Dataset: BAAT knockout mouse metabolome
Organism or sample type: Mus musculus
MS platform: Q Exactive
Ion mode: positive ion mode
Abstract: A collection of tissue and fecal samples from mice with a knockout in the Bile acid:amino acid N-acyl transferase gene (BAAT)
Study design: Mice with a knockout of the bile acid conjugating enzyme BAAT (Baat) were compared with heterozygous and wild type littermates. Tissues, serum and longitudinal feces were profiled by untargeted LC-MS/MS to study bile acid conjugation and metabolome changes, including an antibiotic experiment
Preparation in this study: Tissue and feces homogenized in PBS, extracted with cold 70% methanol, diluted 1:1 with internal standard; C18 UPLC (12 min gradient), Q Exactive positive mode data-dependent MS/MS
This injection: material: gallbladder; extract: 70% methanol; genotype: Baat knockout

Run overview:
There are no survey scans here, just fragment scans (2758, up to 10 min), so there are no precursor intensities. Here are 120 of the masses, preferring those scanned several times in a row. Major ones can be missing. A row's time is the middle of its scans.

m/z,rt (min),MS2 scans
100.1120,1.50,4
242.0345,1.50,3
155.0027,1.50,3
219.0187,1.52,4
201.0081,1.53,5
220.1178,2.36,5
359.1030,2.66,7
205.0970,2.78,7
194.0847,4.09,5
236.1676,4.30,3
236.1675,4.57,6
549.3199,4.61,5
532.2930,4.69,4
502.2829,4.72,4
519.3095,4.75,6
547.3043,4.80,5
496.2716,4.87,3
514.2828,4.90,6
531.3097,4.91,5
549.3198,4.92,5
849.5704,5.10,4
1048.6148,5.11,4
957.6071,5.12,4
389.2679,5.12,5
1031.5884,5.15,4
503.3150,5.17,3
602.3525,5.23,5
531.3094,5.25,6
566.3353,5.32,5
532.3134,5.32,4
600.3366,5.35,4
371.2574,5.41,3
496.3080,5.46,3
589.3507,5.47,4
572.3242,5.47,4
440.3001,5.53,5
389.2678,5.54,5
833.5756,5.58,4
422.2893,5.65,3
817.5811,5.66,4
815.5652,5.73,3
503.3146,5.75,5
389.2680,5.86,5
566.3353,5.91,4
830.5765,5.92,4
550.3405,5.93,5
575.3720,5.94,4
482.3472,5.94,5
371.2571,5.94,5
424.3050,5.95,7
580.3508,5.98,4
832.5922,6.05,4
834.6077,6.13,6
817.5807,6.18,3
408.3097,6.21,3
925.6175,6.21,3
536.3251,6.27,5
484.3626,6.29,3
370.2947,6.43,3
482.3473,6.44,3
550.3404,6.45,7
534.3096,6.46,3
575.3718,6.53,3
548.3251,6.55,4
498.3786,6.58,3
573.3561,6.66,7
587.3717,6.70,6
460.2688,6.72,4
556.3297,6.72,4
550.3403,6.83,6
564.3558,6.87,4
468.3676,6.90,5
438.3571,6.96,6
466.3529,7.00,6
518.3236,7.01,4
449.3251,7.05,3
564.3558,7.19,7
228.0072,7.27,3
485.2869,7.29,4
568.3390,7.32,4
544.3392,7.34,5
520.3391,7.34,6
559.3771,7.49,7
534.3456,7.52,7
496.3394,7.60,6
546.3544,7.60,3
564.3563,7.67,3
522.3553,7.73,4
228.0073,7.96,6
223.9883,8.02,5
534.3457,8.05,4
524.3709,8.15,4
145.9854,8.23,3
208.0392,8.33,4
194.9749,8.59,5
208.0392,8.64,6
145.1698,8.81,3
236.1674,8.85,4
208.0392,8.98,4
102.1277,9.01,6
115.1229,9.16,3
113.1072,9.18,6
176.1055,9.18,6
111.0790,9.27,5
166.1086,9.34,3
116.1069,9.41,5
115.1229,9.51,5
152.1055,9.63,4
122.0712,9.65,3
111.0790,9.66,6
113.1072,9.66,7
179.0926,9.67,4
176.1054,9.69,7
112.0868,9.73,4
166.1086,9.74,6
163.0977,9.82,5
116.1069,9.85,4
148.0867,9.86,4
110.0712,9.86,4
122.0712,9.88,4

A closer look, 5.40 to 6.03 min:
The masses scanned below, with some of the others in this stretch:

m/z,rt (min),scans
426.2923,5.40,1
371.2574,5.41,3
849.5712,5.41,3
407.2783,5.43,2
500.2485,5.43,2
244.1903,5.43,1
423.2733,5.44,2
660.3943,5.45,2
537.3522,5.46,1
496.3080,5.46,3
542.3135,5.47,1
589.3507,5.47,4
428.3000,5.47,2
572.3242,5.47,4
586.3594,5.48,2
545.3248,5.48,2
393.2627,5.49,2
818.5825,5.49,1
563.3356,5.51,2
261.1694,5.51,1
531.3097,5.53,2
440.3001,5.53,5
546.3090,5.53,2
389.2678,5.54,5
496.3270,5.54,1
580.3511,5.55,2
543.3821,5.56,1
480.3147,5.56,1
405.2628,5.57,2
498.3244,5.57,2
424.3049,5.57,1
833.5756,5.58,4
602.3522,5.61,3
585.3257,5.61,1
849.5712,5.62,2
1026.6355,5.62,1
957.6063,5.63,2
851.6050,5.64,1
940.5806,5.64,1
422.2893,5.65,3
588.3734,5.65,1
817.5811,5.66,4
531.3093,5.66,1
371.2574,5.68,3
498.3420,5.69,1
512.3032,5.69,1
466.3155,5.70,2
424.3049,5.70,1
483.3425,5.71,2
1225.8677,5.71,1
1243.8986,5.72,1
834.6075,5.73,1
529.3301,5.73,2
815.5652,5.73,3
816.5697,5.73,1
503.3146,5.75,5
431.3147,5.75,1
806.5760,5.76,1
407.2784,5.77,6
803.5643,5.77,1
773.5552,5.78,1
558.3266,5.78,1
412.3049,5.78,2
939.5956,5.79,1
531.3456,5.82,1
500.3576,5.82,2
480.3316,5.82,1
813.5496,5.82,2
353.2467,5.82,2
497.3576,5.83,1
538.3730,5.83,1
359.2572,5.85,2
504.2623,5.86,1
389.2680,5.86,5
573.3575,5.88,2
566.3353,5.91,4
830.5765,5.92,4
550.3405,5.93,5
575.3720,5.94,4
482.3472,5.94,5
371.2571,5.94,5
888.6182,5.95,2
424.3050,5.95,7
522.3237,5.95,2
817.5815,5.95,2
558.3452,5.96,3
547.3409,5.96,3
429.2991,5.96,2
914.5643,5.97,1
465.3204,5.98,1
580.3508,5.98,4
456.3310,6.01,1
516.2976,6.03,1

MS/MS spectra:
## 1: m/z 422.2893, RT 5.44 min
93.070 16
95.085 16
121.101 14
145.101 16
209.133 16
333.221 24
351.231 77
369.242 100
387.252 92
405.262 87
[M+NH4]+ of C24H36O5; a weak lead is 3a-7,12-diketo-cholanic-acid, CC(CCC(=O)O)C1CCC2C3C(=O)CC4CC(O)CCC4(C)C3CC(=O)C12C or something close to it.
Structure candidates for C24H36O5 [M+NH4]+, most likely first: 45% 3a-7,12-diketo-cholanic-acid, CC(CCC(=O)O)C1CCC2C3C(=O)CC4CC(O)CCC4(C)C3CC(=O)C12C; 55% something else
Peaks: 93.070 = C7H9+; 95.085 = C7H11+; 209.133 = C16H17+; 333.221 = C24H29O+; 351.231 = C24H31O2+; 369.242 = C24H33O3+ (2 H2O + NH3 lost); 387.252 = C24H35O4+ (H2O + NH3 lost); 405.262 = C24H37O5+ (NH3 lost)

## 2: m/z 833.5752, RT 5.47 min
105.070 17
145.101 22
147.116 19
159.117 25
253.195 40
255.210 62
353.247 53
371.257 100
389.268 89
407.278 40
Low-mass fragments fit 147.116 C11H15+, 105.070 C8H9+. Formula: undetermined. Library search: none.

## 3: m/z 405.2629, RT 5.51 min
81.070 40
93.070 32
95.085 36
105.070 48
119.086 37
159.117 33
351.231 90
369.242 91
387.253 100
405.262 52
Appears at about the same time as scan 1, and together they fit one molecule, C24H36O5, as [M+NH4]+ there and [M+H]+ here. That would make the ion C24H37O5+.
Peaks: 81.070 = C6H9+; 93.070 = C7H9+; 95.085 = C7H11+; 105.070 = C8H9+; 119.086 = C9H11+; 351.231 = C24H31O2+ (3 H2O lost); 369.242 = C24H33O3+ (2 H2O lost); 387.253 = C24H35O4+ (H2O lost); 405.262 = C24H37O5+ precursor

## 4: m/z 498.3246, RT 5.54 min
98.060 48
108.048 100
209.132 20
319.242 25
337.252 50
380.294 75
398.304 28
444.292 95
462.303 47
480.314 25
The ion is C27H48NO5S+.
Peaks: 98.060 = C5H8NO+; 108.048 = C3H10NOS+; 209.132 = C16H17+; 319.242 = C24H31+; 337.252 = C24H33O+; 380.294 = C26H38NO+; 398.304 = C26H40NO2+; 444.292 = C27H42NO2S+ (3 H2O lost); 462.303 = C27H44NO3S+ (2 H2O lost); 480.314 = C27H46NO4S+ (H2O lost)

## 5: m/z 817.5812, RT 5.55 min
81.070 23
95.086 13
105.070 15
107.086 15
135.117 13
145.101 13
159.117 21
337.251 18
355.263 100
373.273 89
The ion is C48H81O10+.
Peaks: 81.070 = C6H9+; 95.086 = C7H11+; 105.070 = C8H9+; 107.086 = C8H11+; 135.117 = C10H15+; 337.251 = C24H33O+; 355.263 = C24H35O2+; 373.273 = C24H37O3+

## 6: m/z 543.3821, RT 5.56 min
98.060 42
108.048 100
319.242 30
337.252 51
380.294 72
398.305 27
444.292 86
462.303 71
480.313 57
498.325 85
Ion C29H55N2O5S+, likely [M+NH4]+ of C29H51NO5S; structure open.
Peaks: 98.060 = C5H8NO+; 108.048 = C3H10NOS+; 319.242 = C16H35N2O2S+; 337.252 = C16H37N2O3S+; 380.294 = C26H38NO+; 398.305 = C26H40NO2+; 444.292 = C27H42NO2S+; 462.303 = C27H44NO3S+; 480.313 = C27H46NO4S+; 498.325 = C27H48NO5S+ (C2H7N lost)

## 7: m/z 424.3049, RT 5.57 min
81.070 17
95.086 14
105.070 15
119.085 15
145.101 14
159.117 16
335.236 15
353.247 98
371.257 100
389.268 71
C24H38O5, [M+NH4]+: 3-Dehydrocholic acid or an isomer (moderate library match). CC(CCC(=O)O)C1CCC2C3C(O)CC4CC(=O)CCC4(C)C3CC(O)C12C.
Peaks: 81.070 = C6H9+; 95.086 = C7H11+; 105.070 = C8H9+; 119.085 = C9H11+; 335.236 = C24H31O+; 353.247 = C24H33O2+; 371.257 = C24H35O3+ (2 H2O + NH3 lost)

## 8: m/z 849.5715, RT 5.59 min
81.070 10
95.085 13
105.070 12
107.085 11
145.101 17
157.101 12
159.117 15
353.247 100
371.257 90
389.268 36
The ion is C48H81O12+.
Peaks: 81.070 = C6H9+; 95.085 = C7H11+; 105.070 = C8H9+; 107.085 = C8H11+; 157.101 = C12H13+; 353.247 = C24H33O2+; 371.257 = C24H35O3+; 389.268 = C24H37O4+

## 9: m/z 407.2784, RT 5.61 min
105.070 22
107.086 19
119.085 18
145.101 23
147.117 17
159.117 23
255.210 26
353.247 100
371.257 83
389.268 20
The ion is C24H39O5+.
Peaks: 105.070 = C8H9+; 107.086 = C8H11+; 119.085 = C9H11+; 147.117 = C11H15+; 255.210 = C19H27+; 353.247 = C24H33O2+ (3 H2O lost); 371.257 = C24H35O3+ (2 H2O lost); 389.268 = C24H37O4+ (H2O lost)

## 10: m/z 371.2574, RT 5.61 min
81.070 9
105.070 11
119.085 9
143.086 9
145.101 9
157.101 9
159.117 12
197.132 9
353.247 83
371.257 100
The ion is C24H35O3+. May be an in-source fragment.
Peaks: 81.070 = C6H9+; 105.070 = C8H9+; 119.085 = C9H11+; 143.086 = C11H11+; 157.101 = C12H13+; 197.132 = C15H17+; 353.247 = C24H33O2+ (H2O lost); 371.257 = C24H35O3+ precursor

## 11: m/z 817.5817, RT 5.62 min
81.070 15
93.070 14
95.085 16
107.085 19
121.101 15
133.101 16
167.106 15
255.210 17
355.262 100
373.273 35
The ion is C48H81O10+.
Peaks: 81.070 = C6H9+; 93.070 = C7H9+; 95.085 = C7H11+; 107.085 = C8H11+; 167.106 = C10H15O2+; 255.210 = C19H27+; 355.262 = C24H35O2+; 373.273 = C24H37O3+

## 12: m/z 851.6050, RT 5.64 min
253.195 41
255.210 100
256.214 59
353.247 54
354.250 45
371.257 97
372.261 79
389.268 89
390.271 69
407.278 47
Formula: undetermined. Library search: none.

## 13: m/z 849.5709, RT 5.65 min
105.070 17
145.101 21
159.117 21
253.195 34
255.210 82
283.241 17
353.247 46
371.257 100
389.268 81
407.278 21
The ion is C48H81O12+.
Peaks: 105.070 = C8H9+; 253.195 = C19H25+; 255.210 = C19H27+; 283.241 = C21H31+; 353.247 = C24H33O2+; 371.257 = C24H35O3+; 389.268 = C24H37O4+; 407.278 = C24H39O5+

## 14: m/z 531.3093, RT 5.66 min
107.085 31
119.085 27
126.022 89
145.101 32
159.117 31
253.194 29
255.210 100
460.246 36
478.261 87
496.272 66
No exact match. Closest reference: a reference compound, CC(CCC(=O)O)C1CCC2C3C(O)CC4CC(NCCS(=O)(=O)O)CCC4(C)C3CCC12C ([M+NH4]+ 517.3306), shifted by +13.9793 (+O -H2). Ion C26H47N2O7S+, neutral C26H43NO7S. The formula is firmer than the structure.
Peaks: 107.085 = C8H11+; 119.085 = C9H11+; 126.022 = C2H8NO3S+; 478.261 = C26H40NO5S+ (2 H2O + NH3 lost); 496.272 = C26H42NO6S+ (H2O + NH3 lost)

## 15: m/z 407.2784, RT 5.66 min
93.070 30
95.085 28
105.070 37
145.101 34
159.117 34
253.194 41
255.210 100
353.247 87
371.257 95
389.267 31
The ion is C24H39O5+.
Peaks: 93.070 = C7H9+; 95.085 = C7H11+; 105.070 = C8H9+; 255.210 = C19H27+; 353.247 = C24H33O2+ (3 H2O lost); 371.257 = C24H35O3+ (2 H2O lost); 389.267 = C24H37O4+ (H2O lost)

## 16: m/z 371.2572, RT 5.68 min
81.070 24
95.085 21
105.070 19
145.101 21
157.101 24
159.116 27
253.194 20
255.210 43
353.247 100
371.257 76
The ion is C24H35O3+. Class: Steroids and steroid derivatives. May be an in-source fragment.
Peaks: 81.070 = C6H9+; 95.085 = C7H11+; 105.070 = C8H9+; 157.101 = C12H13+; 253.194 = C19H25+; 255.210 = C19H27+; 353.247 = C24H33O2+ (H2O lost); 371.257 = C24H35O3+ precursor

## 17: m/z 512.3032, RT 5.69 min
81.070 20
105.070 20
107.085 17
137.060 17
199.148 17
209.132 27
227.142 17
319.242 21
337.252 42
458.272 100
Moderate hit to Cys-CA, N(C(=O)CCC(C)C1CCC2C3C(O)CC4CC(O)CCC4(C)C3CC(O)C12C)C(CS)C(=O)O; C27H45NO6S as [M+H]+. The formula is firmer than the structure.
Peaks: 81.070 = C6H9+; 105.070 = C8H9+; 107.085 = C8H11+; 199.148 = C15H19+; 209.132 = C16H17+; 227.142 = C16H19O+; 319.242 = C24H31+; 337.252 = C24H33O+; 458.272 = C27H40NO3S+ (3 H2O lost)

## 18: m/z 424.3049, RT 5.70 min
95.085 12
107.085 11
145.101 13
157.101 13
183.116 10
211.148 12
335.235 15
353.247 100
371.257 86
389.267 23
Tentatively 3-alpha-7-beta-12-keto, CC(CCC(=O)O)C1CCC2C3C(O)CC4CC(O)CCC4(C)C3CC(=O)C12C (C24H38O5, [M+NH4]+).
Structure candidates for C24H38O5 [M+NH4]+, most likely first: 52% 3-alpha-7-beta-12-keto, CC(CCC(=O)O)C1CCC2C3C(O)CC4CC(O)CCC4(C)C3CC(=O)C12C; 4% CC(CCC(=O)O)C1CCC2C3CC(O)C4CC(O)CCC4(C)C3CC(=O)C12C; 44% something else
Peaks: 95.085 = C7H11+; 107.085 = C8H11+; 157.101 = C12H13+; 183.116 = C14H15+; 211.148 = C16H19+; 335.235 = C24H31O+; 353.247 = C24H33O2+; 371.257 = C24H35O3+ (2 H2O + NH3 lost); 389.267 = C24H37O4+ (H2O + NH3 lost)

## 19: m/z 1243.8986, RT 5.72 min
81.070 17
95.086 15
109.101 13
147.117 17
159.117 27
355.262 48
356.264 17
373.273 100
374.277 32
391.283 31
Low-mass fragments fit 147.117 C11H15+, 109.101 C8H13+, 95.086 C7H11+, 81.070 C6H9+. Formula: undetermined. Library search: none.

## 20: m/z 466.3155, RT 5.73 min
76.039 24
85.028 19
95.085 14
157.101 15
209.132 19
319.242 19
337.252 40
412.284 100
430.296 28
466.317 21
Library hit: glycocholic acid; C26H43NO6; [M+H]+; CC(CCC(=O)NCC(=O)O)C1CCC2C3C(O)CC4CC(O)CCC4(C)C3CC(O)C12C. Stereochemistry is not determined.
Peaks: 76.039 = C2H6NO2+; 95.085 = C7H11+; 157.101 = C12H13+; 209.132 = C16H17+; 319.242 = C24H31+; 337.252 = C24H33O+; 412.284 = C26H38NO3+ (3 H2O lost); 430.296 = C26H40NO4+ (2 H2O lost); 466.317 = C26H44NO6+ precursor

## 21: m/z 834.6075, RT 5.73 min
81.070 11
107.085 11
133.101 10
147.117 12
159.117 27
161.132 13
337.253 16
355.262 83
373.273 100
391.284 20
The ion is C48H84NO10+. Another ion of the same compound would help confirm this.
Peaks: 81.070 = C6H9+; 107.085 = C8H11+; 147.117 = C11H15+; 161.132 = C12H17+; 337.253 = C24H33O+; 355.262 = C24H35O2+; 373.273 = C24H37O3+; 391.284 = C24H39O4+

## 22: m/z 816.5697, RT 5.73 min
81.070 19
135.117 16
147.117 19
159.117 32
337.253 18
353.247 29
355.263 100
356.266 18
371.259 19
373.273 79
Low-mass fragments fit 147.117 C11H15+, 135.117 C10H15+, 81.070 C6H9+. Formula: undetermined. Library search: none.

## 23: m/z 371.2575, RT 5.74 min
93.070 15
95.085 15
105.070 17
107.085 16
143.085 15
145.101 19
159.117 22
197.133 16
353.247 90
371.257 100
Appears at about the same time as scan 18, and the two masses fit one molecule, C24H38O5, as [M+NH4]+ there and [M+H-2H2O]+ here. The ion is then C24H35O3+.
Peaks: 93.070 = C7H9+; 95.085 = C7H11+; 105.070 = C8H9+; 107.085 = C8H11+; 143.085 = C11H11+; 197.133 = C15H17+; 353.247 = C24H33O2+ (H2O lost); 371.257 = C24H35O3+ precursor

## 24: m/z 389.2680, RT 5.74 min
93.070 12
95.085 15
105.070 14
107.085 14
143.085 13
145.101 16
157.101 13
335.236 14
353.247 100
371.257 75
The ion is C24H37O4+.
Peaks: 93.070 = C7H9+; 95.085 = C7H11+; 105.070 = C8H9+; 107.085 = C8H11+; 143.085 = C11H11+; 157.101 = C12H13+; 335.236 = C24H31O+ (3 H2O lost); 353.247 = C24H33O2+ (2 H2O lost); 371.257 = C24H35O3+ (H2O lost)

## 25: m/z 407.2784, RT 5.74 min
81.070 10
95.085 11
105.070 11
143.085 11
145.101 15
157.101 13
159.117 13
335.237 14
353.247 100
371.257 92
Appears at about the same time as scan 18, and the two masses fit one molecule, C24H38O5, as [M+NH4]+ there and [M+H]+ here. So this ion is probably C24H39O5+.
Peaks: 81.070 = C6H9+; 95.085 = C7H11+; 105.070 = C8H9+; 143.085 = C11H11+; 157.101 = C12H13+; 335.237 = C24H31O+; 353.247 = C24H33O2+ (3 H2O lost); 371.257 = C24H35O3+ (2 H2O lost)

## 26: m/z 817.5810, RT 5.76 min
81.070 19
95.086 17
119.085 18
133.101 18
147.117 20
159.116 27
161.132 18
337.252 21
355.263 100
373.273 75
The ion is C48H81O10+. Class: Steroids and steroid derivatives.
Peaks: 81.070 = C6H9+; 95.086 = C7H11+; 119.085 = C9H11+; 147.117 = C11H15+; 161.132 = C12H17+; 337.252 = C24H33O+; 355.263 = C24H35O2+; 373.273 = C24H37O3+

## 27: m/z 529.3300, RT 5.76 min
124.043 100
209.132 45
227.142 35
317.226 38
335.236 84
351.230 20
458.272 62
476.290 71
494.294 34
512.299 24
Comes out with scan 17, and together they fit one molecule, C27H45NO6S, as [M+H]+ there and [M+NH4]+ here. So this ion is probably C27H49N2O6S+.
Structure candidates for C27H45NO6S [M+NH4]+, most likely first: 17% CC(CCC(=O)NCCS(C)(=O)=O)C1CCC2C3C(=O)CC4CC(O)CCC4(C)C3CC(O)C12C (in silico); 83% something else
Peaks: 124.043 = C3H10NO2S+; 227.142 = C16H19O+; 351.230 = C16H35N2O4S+; 458.272 = C27H40NO3S+; 494.294 = C27H44NO5S+ (H2O + NH3 lost)

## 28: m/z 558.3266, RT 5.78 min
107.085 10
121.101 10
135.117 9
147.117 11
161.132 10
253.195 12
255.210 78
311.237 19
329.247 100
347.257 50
Ion C28H48NO10+, likely [M+NH4]+ of C28H44O10; structure open. Class: Steroids and steroid derivatives.
Peaks: 107.085 = C8H11+; 135.117 = C10H15+; 147.117 = C11H15+; 161.132 = C12H17+; 253.195 = C19H25+; 255.210 = C19H27+; 329.247 = C22H33O2+; 347.257 = C22H35O3+

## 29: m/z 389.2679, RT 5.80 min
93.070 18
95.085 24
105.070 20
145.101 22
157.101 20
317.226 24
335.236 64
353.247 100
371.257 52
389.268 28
The ion is C24H37O4+. Class: Steroids and steroid derivatives. May be an in-source fragment.
Peaks: 93.070 = C7H9+; 95.085 = C7H11+; 105.070 = C8H9+; 157.101 = C12H13+; 317.226 = C24H29+; 335.236 = C24H31O+ (3 H2O lost); 353.247 = C24H33O2+ (2 H2O lost); 371.257 = C24H35O3+ (H2O lost); 389.268 = C24H37O4+ precursor

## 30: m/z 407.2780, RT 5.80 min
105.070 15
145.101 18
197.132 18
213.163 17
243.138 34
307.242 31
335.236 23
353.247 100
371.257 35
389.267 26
Elutes with scan 18, and together they fit one molecule, C24H38O5, as [M+NH4]+ there and [M+H]+ here. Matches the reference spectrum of 3-alpha-7-beta-12-keto. Formula C24H38O5, ion [M+H]+, structure CC(CCC(=O)O)C1CCC2C3C(O)CC4CC(O)CCC4(C)C3CC(=O)C12C.
Peaks: 105.070 = C8H9+; 197.132 = C15H17+; 213.163 = C16H21+; 307.242 = C23H31+; 335.236 = C24H31O+; 353.247 = C24H33O2+ (3 H2O lost); 371.257 = C24H35O3+ (2 H2O lost); 389.267 = C24H37O4+ (H2O lost)

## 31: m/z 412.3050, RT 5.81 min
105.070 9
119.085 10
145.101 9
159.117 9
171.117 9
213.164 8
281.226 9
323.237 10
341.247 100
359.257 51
The ion is C23H42NO5+. Class: Steroids and steroid derivatives.
Peaks: 105.070 = C8H9+; 119.085 = C9H11+; 171.117 = C13H15+; 213.164 = C16H21+; 281.226 = C21H29+; 323.237 = C23H31O+; 341.247 = C23H33O2+; 359.257 = C23H35O3+ (2 H2O + NH3 lost)

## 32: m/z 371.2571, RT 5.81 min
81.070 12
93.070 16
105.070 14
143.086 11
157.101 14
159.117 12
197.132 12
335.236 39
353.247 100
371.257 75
The ion is C24H35O3+. May be an in-source fragment.
Peaks: 81.070 = C6H9+; 93.070 = C7H9+; 105.070 = C8H9+; 143.086 = C11H11+; 157.101 = C12H13+; 197.132 = C15H17+; 335.236 = C24H31O+ (2 H2O lost); 353.247 = C24H33O2+ (H2O lost); 371.257 = C24H35O3+ precursor

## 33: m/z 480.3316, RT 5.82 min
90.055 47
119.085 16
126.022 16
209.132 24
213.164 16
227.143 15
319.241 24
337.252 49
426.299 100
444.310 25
The ion is C27H46NO6+.
Peaks: 90.055 = C3H8NO2+; 119.085 = C9H11+; 209.132 = C16H17+; 213.164 = C16H21+; 227.143 = C16H19O+; 319.241 = C24H31+; 337.252 = C24H33O+; 426.299 = C27H40NO3+ (3 H2O lost); 444.310 = C27H42NO4+ (2 H2O lost)

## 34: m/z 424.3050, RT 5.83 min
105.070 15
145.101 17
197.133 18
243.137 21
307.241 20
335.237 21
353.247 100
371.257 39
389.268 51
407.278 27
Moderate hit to 3-Dehydrocholic acid, CC(CCC(=O)O)C1CCC2C3C(O)CC4CC(=O)CCC4(C)C3CC(O)C12C; C24H38O5 as [M+NH4]+. The formula is firmer than the structure.
Peaks: 105.070 = C8H9+; 197.133 = C15H17+; 335.237 = C24H31O+; 353.247 = C24H33O2+; 371.257 = C24H35O3+ (2 H2O + NH3 lost)

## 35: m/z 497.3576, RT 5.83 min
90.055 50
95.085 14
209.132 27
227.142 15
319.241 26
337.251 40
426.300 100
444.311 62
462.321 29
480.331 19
[M+NH4]+ of C27H45NO6; a weak lead is CC(CCC(=O)NCCC(=O)O)C1CCC2C3C(O)CC4CC(O)CCC4(C)C3CC(O)C12C or something close to it. Class: Steroids and steroid derivatives.
Peaks: 90.055 = C3H8NO2+; 95.085 = C7H11+; 209.132 = C16H17+; 227.142 = C16H19O+; 319.241 = C24H31+; 337.251 = C24H33O+; 426.300 = C27H40NO3+; 444.311 = C27H42NO4+ (2 H2O + NH3 lost); 462.321 = C27H44NO5+ (H2O + NH3 lost); 480.331 = C27H46NO6+ (NH3 lost)

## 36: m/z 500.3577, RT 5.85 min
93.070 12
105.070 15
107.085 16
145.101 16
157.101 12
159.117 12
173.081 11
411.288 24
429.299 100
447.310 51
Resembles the [M+NH4]+ spectrum of trihydroxycholestanoic acid (CC(CCCC(C)C1CCC2C3C(O)CC4CC(O)CCC4(C)C3CC(O)C12C)C(=O)O, m/z 468.3684); the precursor differs by +O2. Formula C27H46O7, [M+NH4]+. Probably two more oxygens; the site is not known. The link is tentative.
Peaks: 93.070 = C7H9+; 105.070 = C8H9+; 107.085 = C8H11+; 157.101 = C12H13+; 411.288 = C27H39O3+; 429.299 = C27H41O4+; 447.310 = C27H43O5+ (2 H2O + NH3 lost)

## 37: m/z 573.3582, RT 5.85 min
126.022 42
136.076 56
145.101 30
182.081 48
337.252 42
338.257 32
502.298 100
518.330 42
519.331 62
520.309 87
Ion C29H53N2O7S+, likely [M+NH4]+ of C29H49NO7S; structure open. Class: Steroids and steroid derivatives. A better scan would help confirm this.
Peaks: 126.022 = C2H8NO3S+; 136.076 = C8H10NO+; 182.081 = C9H12NO3+; 337.252 = C16H37N2O3S+; 338.257 = C19H34N2O3+•; 502.298 = C29H44NO4S+; 520.309 = C29H46NO5S+ (2 H2O + NH3 lost)

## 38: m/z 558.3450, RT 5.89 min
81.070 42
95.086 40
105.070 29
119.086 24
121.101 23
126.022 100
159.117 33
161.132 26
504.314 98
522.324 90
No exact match. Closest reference: Taurodeoxycholic acid, CC(CCC(=O)NCCS(=O)(=O)O)C1CCC2C3CCC4CC(O)CCC4(C)C3CC(O)C12C ([M+H]+ 500.3040), shifted by +58.0419 (+C3H6O). That gives C29H51NO7S ([M+H]+). The formula is firmer than the structure.
Peaks: 81.070 = C6H9+; 95.086 = C7H11+; 105.070 = C8H9+; 119.086 = C9H11+; 126.022 = C2H8NO3S+; 161.132 = C12H17+; 522.324 = C29H48NO5S+ (2 H2O lost)

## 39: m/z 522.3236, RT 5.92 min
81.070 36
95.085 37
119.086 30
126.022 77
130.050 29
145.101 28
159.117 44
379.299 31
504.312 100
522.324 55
Appears at about the same time as scan 38, and together they fit one molecule, C29H51NO7S, as [M+H]+ there and [M+H-2H2O]+ here. That would make the ion C29H48NO5S+.
Peaks: 81.070 = C6H9+; 95.085 = C7H11+; 119.086 = C9H11+; 126.022 = C2H8NO3S+; 130.050 = C5H8NO3+; 379.299 = C27H39O+; 504.312 = C29H46NO4S+ (H2O lost); 522.324 = C29H48NO5S+ precursor

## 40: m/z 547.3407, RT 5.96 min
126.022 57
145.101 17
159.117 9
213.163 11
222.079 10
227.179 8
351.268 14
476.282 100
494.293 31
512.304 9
Level 3: related to the [M+NH4]+ ion of Taurocholic acid, CC(CCC(O)=NCCS(=O)(=O)O)C1CCC2C3C(O)CC4CC(O)CCC4(C)C3CC(O)C12C, with +CH2 (+14.0157 Da). So [M+NH4]+ of C27H47NO7S. Suggests one more CH2 (methylated form or homolog). The formula is firmer than the structure.
Peaks: 126.022 = C2H8NO3S+; 213.163 = C16H21+; 222.079 = C8H16NO4S+; 227.179 = C17H23+; 476.282 = C27H42NO4S+; 494.293 = C27H44NO5S+ (2 H2O + NH3 lost); 512.304 = C27H46NO6S+ (H2O + NH3 lost)

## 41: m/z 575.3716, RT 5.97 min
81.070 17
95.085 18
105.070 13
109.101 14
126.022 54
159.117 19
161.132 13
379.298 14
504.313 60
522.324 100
Elutes with scan 38, and together they fit one molecule, C29H51NO7S, as [M+H]+ there and [M+NH4]+ here. [M+NH4]+ of C29H51NO7S; a weak lead is CC(CCCC(C)C1CCC2C3C(O)CC4CC(O)CCC4(C)C3CC(O)C12C)C(=O)NCCS(=O)(=O)O or something close to it.
Structure candidates for C29H51NO7S [M+NH4]+, most likely first: 27% CC(CCCC(C)C1CCC2C3C(O)CC4CC(O)CCC4(C)C3CC(O)C12C)C(=O)NCCS(=O)(=O)O; 3% CC(CCCC(C)C1CCC2C3C(O)CC4CC(O)CC(O)C4(C)C3CCC12C)C(=O)NCCS(=O)(=O)O; 70% something else
Peaks: 81.070 = C6H9+; 95.085 = C7H11+; 105.070 = C8H9+; 109.101 = C8H13+; 126.022 = C2H8NO3S+; 161.132 = C12H17+; 504.313 = C29H46NO4S+; 522.324 = C29H48NO5S+ (2 H2O + NH3 lost)

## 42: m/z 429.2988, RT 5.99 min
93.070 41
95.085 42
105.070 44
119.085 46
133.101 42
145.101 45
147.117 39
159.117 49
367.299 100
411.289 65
The ion is C27H41O4+. May be an in-source fragment.
Peaks: 93.070 = C7H9+; 95.085 = C7H11+; 105.070 = C8H9+; 119.085 = C9H11+; 147.117 = C11H15+; 367.299 = C26H39O+ (CH2O3 lost); 411.289 = C27H39O3+ (H2O lost)

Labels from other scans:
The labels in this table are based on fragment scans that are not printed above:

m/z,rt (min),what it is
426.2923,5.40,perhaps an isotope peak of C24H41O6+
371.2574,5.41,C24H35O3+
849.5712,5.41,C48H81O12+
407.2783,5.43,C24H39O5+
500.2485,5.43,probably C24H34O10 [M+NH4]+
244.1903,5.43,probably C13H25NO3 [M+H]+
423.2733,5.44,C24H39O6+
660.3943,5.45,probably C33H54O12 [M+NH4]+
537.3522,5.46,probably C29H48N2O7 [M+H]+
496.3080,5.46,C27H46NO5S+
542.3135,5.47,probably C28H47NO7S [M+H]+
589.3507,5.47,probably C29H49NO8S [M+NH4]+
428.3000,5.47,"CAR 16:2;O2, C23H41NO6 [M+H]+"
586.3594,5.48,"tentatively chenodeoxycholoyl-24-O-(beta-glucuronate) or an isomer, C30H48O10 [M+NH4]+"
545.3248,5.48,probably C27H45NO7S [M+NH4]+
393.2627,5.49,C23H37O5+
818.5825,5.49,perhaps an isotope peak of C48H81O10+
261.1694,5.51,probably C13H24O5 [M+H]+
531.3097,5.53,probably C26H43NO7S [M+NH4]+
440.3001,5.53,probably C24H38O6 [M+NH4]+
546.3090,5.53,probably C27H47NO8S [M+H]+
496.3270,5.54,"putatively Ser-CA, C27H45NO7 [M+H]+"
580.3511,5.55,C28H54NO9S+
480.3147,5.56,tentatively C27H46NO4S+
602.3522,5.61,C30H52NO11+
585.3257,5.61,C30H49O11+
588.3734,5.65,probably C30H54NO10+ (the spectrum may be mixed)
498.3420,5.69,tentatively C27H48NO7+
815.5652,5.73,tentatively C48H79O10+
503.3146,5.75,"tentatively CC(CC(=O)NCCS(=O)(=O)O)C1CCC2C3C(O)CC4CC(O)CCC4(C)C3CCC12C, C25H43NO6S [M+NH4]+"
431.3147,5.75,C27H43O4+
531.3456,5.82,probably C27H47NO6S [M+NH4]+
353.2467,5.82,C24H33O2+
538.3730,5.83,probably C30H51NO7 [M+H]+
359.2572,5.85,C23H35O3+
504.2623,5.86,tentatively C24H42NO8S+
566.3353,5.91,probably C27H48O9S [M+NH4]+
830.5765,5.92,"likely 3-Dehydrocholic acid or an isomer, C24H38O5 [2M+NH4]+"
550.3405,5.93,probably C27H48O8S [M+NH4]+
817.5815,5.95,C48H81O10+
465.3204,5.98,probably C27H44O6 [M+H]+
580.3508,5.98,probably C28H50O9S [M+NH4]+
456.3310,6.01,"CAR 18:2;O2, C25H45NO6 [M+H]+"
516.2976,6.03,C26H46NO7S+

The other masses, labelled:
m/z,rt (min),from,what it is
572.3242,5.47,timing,probably [M+H]+ of the molecule that gives 589.3507 (C29H49NO8S)
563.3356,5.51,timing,probably [M+NH4]+ of the molecule that gives 546.3090 (C27H47NO8S)
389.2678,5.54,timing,probably [M+H-H2O]+ of the molecule that gives 424.3049 (tentatively 3-Dehydrocholic acid or an isomer)
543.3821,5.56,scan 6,probably C29H51NO5S [M+NH4]+
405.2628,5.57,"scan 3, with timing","probably [M+H]+ of the molecule that gives 422.2893 (tentatively 3a-7,12-diketo-cholanic-acid or an isomer)"
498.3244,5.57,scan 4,C27H48NO5S+
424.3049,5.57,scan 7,"tentatively 3-Dehydrocholic acid or an isomer, C24H38O5 [M+NH4]+"
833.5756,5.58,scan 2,unknown
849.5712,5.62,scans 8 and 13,C48H81O12+
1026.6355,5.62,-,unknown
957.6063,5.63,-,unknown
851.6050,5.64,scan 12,unknown
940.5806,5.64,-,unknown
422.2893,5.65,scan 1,"tentatively 3a-7,12-diketo-cholanic-acid or an isomer, C24H36O5 [M+NH4]+"
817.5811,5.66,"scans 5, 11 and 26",C48H81O10+
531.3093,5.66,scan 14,probably C26H43NO7S [M+NH4]+
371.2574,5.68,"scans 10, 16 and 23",C24H35O3+
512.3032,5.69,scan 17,"tentatively Cys-CA or an isomer, C27H45NO6S [M+H]+"
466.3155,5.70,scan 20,"putatively glycocholic acid, C26H43NO6 [M+H]+"
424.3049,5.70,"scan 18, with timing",probably [M+NH4]+ of the molecule that gives 407.2784 (putatively 3-alpha-7-beta-12-keto)
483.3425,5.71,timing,probably [M+NH4]+ of the molecule that gives 466.3155 (putatively glycocholic acid)
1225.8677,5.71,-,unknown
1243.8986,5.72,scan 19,unknown
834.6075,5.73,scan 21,probably C48H84NO10+
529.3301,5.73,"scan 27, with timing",probably [M+NH4]+ of the molecule that gives 512.3032 (tentatively Cys-CA or an isomer)
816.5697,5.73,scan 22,unknown
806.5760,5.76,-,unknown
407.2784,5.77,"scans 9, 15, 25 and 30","putatively 3-alpha-7-beta-12-keto, C24H38O5 [M+H]+"
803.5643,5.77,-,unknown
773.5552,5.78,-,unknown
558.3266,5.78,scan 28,probably C28H44O10 [M+NH4]+
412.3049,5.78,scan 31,C23H42NO5+
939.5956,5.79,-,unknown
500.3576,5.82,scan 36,probably C27H46O7 [M+NH4]+
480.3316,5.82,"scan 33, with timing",probably [M+H]+ of the molecule that gives 497.3576 (C27H45NO6)
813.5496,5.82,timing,probably [2M+H]+ of the molecule that gives 407.2784 (putatively 3-alpha-7-beta-12-keto)
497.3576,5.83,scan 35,"tentatively CC(CCC(=O)NCCC(=O)O)C1CCC2C3C(O)CC4CC(O)CCC4(C)C3CC(O)C12C or an isomer, C27H45NO6 [M+NH4]+"
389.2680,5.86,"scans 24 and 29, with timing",probably [M+H-H2O]+ of the molecule that gives 830.5765 (likely 3-Dehydrocholic acid or an isomer)
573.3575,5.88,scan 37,probably C29H49NO7S [M+NH4]+
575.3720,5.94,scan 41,"tentatively CC(CCCC(C)C1CCC2C3C(O)CC4CC(O)CCC4(C)C3CC(O)C12C)C(=O)NCCS(=O)(=O)O or an isomer, C29H51NO7S [M+NH4]+"
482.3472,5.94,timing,probably [M+NH4]+ of the molecule that gives 465.3204 (C27H44O6)
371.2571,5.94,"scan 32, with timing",probably [M+H-2H2O]+ of the molecule that gives 830.5765 (likely 3-Dehydrocholic acid or an isomer)
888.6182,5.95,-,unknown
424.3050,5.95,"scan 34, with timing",probably [M+NH4]+ of the molecule that gives 830.5765 (likely 3-Dehydrocholic acid or an isomer)
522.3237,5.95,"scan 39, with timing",probably [M+H-2H2O]+ of the molecule that gives 575.3720 (C29H51NO7S)
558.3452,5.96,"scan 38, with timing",probably [M+H]+ of the molecule that gives 575.3720 (C29H51NO7S)
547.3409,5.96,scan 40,probably C27H47NO7S [M+NH4]+
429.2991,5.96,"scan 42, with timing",probably [M+H-2H2O]+ of the molecule that gives 465.3204 (C27H44O6)
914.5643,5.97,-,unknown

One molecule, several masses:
- At 5.47 min, 2 masses probably come from one molecule, C29H49NO8S: 589.3507 [M+NH4]+ and 572.3242 [M+H]+.
- At 5.53 min, 2 masses probably come from one molecule, C27H47NO8S: 546.3090 [M+H]+ and 563.3356 [M+NH4]+.
- At 5.57 min, 2 masses probably come from one molecule, tentatively 3-Dehydrocholic acid or an isomer (C24H38O5): 424.3049 [M+NH4]+ and 389.2678 [M+H-H2O]+.
- At 5.65 min, 2 masses probably come from one molecule, tentatively 3a-7,12-diketo-cholanic-acid or an isomer (C24H36O5): 422.2893 [M+NH4]+ and 405.2628 [M+H]+.
- At 5.69 min, 2 masses probably come from one molecule, tentatively Cys-CA or an isomer (C27H45NO6S): 512.3032 [M+H]+ and 529.3301 [M+NH4]+.
- At 5.70 min, 2 masses probably come from one molecule, putatively glycocholic acid (C26H43NO6): 466.3155 [M+H]+ and 483.3425 [M+NH4]+.
- At 5.77 min, 3 masses probably come from one molecule, putatively 3-alpha-7-beta-12-keto (C24H38O5): 407.2784 [M+H]+, 424.3049 [M+NH4]+ and 813.5496 [2M+H]+.
- At 5.83 min, 2 masses probably come from one molecule, tentatively CC(CCC(=O)NCCC(=O)O)C1CCC2C3C(O)CC4CC(O)CCC4(C)C3CC(O)C12C or an isomer (C27H45NO6): 497.3576 [M+NH4]+ and 480.3316 [M+H]+.
- At 5.92 min, 4 masses probably come from one molecule, likely 3-Dehydrocholic acid or an isomer (C24H38O5): 830.5765 [2M+NH4]+, 424.3050 [M+NH4]+, 389.2680 [M+H-H2O]+ and 371.2571 [M+H-2H2O]+.
- At 5.94 min, 3 masses probably come from one molecule, tentatively CC(CCCC(C)C1CCC2C3C(O)CC4CC(O)CCC4(C)C3CC(O)C12C)C(=O)NCCS(=O)(=O)O or an isomer (C29H51NO7S): 575.3720 [M+NH4]+, 558.3452 [M+H]+ and 522.3237 [M+H-2H2O]+.
- At 5.98 min, 3 masses probably come from one molecule, C27H44O6: 465.3204 [M+H]+, 482.3472 [M+NH4]+ and 429.2991 [M+H-2H2O]+.